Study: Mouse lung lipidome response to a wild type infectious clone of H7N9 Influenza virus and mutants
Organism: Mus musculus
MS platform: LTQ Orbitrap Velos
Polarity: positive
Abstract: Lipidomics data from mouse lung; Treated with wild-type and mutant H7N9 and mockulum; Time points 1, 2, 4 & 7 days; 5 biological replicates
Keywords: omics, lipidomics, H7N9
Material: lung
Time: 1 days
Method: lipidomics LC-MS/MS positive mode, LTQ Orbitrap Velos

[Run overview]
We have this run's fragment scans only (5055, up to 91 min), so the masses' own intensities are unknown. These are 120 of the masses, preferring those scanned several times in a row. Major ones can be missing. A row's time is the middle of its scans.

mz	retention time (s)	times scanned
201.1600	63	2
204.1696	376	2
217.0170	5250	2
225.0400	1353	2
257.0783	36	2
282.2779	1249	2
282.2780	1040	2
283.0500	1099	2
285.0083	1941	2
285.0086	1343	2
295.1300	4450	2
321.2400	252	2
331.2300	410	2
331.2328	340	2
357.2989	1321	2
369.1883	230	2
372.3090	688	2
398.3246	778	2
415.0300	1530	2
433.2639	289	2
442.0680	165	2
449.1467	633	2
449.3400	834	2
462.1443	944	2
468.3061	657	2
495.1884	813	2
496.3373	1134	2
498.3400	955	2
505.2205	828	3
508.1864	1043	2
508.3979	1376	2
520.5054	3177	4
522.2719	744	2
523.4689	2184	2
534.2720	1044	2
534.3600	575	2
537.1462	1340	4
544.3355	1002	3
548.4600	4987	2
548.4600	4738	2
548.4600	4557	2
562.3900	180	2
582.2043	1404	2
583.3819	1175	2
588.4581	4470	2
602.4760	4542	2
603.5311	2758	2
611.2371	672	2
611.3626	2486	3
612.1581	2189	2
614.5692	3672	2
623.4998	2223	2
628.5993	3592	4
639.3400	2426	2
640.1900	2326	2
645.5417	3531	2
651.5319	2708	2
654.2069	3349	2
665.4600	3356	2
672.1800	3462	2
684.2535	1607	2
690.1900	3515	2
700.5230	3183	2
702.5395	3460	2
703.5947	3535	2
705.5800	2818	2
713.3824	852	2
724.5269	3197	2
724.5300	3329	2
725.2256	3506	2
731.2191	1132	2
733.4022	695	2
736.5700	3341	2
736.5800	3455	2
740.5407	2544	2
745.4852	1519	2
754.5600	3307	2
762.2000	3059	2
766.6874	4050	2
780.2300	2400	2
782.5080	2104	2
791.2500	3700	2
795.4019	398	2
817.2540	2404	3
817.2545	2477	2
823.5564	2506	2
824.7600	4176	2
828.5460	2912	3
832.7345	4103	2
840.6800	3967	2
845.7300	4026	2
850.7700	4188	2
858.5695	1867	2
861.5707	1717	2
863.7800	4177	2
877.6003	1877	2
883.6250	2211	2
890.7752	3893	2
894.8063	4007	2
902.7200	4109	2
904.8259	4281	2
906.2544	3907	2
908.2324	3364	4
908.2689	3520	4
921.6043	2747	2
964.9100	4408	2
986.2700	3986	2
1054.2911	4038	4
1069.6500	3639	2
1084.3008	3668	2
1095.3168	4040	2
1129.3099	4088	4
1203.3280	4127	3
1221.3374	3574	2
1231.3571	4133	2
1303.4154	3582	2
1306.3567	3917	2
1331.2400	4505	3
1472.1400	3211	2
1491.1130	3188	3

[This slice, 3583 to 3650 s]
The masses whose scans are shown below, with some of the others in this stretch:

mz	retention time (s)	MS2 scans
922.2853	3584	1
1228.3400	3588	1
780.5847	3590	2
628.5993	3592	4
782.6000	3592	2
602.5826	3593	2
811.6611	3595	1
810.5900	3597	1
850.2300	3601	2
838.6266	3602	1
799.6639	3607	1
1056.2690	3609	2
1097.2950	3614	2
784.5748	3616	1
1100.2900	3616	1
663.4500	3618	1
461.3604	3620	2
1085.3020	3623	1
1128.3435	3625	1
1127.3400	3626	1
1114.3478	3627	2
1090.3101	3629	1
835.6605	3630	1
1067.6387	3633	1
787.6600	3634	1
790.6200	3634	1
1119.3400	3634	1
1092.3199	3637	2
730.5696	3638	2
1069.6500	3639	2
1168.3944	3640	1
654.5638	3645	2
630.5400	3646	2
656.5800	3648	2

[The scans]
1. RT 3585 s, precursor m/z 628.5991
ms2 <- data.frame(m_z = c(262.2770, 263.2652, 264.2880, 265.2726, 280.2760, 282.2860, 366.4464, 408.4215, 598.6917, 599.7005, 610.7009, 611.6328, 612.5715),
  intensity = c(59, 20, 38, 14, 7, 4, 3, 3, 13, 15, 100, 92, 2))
Composition C42H78NO2+; not identified further. A better scan would help confirm this. Much of the strong signal is not assigned to this ion.

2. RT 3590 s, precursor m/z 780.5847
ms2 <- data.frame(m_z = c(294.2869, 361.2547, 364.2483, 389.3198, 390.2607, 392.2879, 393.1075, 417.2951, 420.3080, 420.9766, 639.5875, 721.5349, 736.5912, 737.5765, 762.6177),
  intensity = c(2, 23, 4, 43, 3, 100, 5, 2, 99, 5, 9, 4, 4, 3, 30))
Best ion formula, uncertain: C45H83NO7P+.

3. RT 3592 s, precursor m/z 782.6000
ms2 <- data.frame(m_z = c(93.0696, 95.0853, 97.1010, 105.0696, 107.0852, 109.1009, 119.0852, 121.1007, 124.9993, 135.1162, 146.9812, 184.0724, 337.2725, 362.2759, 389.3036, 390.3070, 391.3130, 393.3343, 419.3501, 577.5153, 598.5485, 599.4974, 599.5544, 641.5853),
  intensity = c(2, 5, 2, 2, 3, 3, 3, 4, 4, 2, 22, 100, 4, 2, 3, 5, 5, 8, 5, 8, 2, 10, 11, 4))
Best ion formula, uncertain: C45H85NO7P+. A better scan would help confirm this. (p = 0.70).
Peak assignments:
95.0853 = C7H11+
184.0724 = C5H15NO4P+
393.3343 = C25H45O3+
419.3501 = C27H47O3+
577.5153 = C37H69O4+
599.5544 = C44H71+

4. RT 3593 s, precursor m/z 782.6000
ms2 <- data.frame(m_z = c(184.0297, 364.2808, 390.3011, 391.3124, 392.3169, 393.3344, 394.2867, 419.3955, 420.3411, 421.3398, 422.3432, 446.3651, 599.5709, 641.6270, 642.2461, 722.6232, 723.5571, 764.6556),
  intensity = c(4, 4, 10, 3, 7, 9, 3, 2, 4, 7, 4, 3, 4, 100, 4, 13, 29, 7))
Best ion formula, uncertain: C45H85NO7P+. A better scan would help confirm this.

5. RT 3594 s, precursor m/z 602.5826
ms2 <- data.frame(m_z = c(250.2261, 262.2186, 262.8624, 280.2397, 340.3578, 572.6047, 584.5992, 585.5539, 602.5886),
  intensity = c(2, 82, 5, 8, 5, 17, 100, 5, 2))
Composition C40H76NO2+; not identified further. A better scan would help confirm this. Much of the strong signal is not assigned to this ion.

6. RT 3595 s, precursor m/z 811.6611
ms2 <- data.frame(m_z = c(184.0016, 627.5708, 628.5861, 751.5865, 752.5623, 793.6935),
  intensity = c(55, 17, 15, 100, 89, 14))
Best ion formula, uncertain: C47H92N2O6P+. A better scan would help confirm this.

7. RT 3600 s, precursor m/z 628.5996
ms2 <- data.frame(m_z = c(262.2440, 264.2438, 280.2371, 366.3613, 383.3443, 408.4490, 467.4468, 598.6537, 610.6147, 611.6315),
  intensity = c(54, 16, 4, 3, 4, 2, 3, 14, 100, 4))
Composition C42H78NO2+; not identified further. A better scan would help confirm this. Much of the strong signal is not assigned to this ion.

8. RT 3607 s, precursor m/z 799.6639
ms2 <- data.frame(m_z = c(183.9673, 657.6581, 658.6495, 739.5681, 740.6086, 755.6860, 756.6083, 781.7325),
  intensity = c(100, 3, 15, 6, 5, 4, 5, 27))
Composition C46H92N2O6P+; not identified further. A better scan would help confirm this.

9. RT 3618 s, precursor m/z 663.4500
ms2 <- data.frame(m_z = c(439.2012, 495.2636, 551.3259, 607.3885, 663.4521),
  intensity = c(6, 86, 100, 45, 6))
[M+H]+ of C42H63O4P, probably Tris(2,4-di-tert-butylphenyl)phosphate, CC(C)(C)c1ccc(OP(=O)(Oc2ccc(C(C)(C)C)cc2C(C)(C)C)Oc2ccc(C(C)(C)C)cc2C(C)(C)C)c(C(C)(C)C)c1. (p = 0.80). Class: Organic phosphoric acids and derivatives.
Peak assignments:
439.2012 = C26H32O4P+
495.2636 = C30H40O4P+
551.3259 = C34H48O4P+
607.3885 = C38H56O4P+ (C4H8 lost)
663.4521 = C42H64O4P+ precursor
Structure candidates for C42H63O4P [M+H]+, most likely first:
Tris(2,4-di-tert-butylphenyl)phosphate, CC(C)(C)c1ccc(OP(=O)(Oc2ccc(C(C)(C)C)cc2C(C)(C)C)Oc2ccc(C(C)(C)C)cc2C(C)(C)C)c(C(C)(C)C)c1: 80%
tris(3,5-ditert-butylphenyl) phosphate, CC(C)(C)c1cc(OP(=O)(Oc2cc(C(C)(C)C)cc(C(C)(C)C)c2)Oc2cc(C(C)(C)C)cc(C(C)(C)C)c2)cc(C(C)(C)C)c1: 4%
none of these: 16%

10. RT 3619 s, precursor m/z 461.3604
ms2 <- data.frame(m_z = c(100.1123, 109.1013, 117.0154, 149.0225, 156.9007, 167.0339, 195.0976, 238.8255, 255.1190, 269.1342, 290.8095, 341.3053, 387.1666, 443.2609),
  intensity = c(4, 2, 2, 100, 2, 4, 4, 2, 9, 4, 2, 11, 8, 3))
C29H49O4+; most likely C29H48O4 as [M+H]+. No structure assigned. (p = 0.90). Class: Benzene and substituted derivatives.
Peak assignments:
149.0225 = C8H5O3+
167.0339 = C8H7O4+
341.3053 = C21H41O3+
Structure candidates for C29H48O4 [M+H]+, most likely first:
1-O-decyl 2-O-undecyl benzene-1,2-dicarboxylate, CCCCCCCCCCCOC(=O)c1ccccc1C(=O)OCCCCCCCCCC: 16%
2-henicosoxycarbonylbenzoic acid, CCCCCCCCCCCCCCCCCCCCCOC(=O)c1ccccc1C(=O)O: 10%
2-O-heptan-2-yl 1-O-tetradecyl benzene-1,2-dicarboxylate, CCCCCCCCCCCCCCOC(=O)c1ccccc1C(=O)OC(C)CCCCC: 3%
none of these: 71%

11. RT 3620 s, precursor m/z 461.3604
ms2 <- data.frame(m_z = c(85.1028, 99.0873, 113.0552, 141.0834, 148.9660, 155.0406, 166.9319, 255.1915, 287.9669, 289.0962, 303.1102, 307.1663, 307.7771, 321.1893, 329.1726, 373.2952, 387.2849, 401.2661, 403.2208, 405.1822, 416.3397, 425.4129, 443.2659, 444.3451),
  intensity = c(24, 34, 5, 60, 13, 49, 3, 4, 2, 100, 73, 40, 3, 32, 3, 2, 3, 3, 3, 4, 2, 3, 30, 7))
Composition C29H49O4+; not identified further. A better scan would help confirm this. Much of the strong signal is not assigned to this ion.

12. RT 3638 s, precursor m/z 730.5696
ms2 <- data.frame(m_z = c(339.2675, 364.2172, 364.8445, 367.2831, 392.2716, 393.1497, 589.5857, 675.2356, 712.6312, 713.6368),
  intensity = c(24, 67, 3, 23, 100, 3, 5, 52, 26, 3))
Best ion formula, uncertain: C41H81NO7P+. (p = 0.66).
Peak assignments:
339.2675 = C24H35O+
367.2831 = C22H39O4+

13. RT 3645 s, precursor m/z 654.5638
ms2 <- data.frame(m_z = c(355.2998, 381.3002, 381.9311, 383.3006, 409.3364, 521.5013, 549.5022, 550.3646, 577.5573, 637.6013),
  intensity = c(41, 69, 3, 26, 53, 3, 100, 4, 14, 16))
Best ion formula, uncertain: C39H76NO6+.

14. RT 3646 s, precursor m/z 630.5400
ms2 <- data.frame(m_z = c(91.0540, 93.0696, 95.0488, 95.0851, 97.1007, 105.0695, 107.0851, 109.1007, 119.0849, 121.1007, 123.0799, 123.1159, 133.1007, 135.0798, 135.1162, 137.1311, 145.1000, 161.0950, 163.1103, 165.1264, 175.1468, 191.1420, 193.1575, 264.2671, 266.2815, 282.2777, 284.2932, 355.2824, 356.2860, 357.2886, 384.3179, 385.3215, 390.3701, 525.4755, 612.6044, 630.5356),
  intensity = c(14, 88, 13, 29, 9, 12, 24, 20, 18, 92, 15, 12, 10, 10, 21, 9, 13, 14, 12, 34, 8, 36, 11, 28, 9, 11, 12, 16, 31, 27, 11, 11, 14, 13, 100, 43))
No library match. No confident formula. Fragments with one fitting formula: 145.1000 C11H13+, 137.1311 C10H17+, 135.1162 C10H15+, 133.1007 C10H13+, 123.1159 C9H15+, 121.1007 C9H13+, 119.0849 C9H11+, 109.1007 C8H13+, 107.0851 C8H11+, 105.0695 C8H9+, 97.1007 C7H13+, 95.0851 C7H11+, 95.0488 C6H7O+, 93.0696 C7H9+, 91.0540 C7H7+.

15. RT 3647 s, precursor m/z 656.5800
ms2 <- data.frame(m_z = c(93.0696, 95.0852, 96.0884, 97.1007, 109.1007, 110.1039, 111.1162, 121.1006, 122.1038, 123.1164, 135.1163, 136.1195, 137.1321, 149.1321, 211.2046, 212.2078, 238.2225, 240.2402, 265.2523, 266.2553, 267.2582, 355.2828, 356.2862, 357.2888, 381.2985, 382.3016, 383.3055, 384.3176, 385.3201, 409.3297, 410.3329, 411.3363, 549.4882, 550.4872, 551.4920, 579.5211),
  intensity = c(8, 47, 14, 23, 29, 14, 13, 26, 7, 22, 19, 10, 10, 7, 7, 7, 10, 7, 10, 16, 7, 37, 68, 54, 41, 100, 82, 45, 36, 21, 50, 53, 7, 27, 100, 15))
Best ion formula, uncertain: C39H78NO6+. A better scan would help confirm this.

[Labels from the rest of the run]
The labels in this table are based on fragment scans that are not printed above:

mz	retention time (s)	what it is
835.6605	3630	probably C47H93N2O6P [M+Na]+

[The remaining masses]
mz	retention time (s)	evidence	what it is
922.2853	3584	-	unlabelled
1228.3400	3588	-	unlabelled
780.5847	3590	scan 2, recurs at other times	tentatively C45H83NO7P+ (perhaps background, or a peak's tail)
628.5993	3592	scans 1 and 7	probably C42H78NO2+ (the spectrum may be mixed)
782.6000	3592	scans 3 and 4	tentatively C45H85NO7P+
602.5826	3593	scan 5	probably C40H76NO2+ (the spectrum may be mixed)
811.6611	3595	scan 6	tentatively C47H92N2O6P+
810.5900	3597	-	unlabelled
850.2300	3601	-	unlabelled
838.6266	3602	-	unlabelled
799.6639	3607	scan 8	probably C46H92N2O6P+
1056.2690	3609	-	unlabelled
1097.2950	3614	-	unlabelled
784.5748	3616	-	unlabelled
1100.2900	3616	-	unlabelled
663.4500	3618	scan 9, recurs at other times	likely Tris(2,4-di-tert-butylphenyl)phosphate, C42H63O4P [M+H]+, usually a lab contaminant (perhaps background, or a peak's tail)
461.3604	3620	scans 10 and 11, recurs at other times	probably C29H48O4 [M+H]+ (perhaps background, or a peak's tail)
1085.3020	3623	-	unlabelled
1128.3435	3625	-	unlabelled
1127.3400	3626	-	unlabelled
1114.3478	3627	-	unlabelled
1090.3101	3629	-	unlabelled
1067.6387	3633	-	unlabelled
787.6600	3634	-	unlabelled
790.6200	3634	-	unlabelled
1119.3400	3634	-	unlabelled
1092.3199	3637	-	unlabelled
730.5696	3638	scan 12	tentatively C41H81NO7P+
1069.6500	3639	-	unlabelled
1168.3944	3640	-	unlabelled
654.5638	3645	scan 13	tentatively C39H76NO6+
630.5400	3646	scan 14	unlabelled
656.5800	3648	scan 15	tentatively C39H78NO6+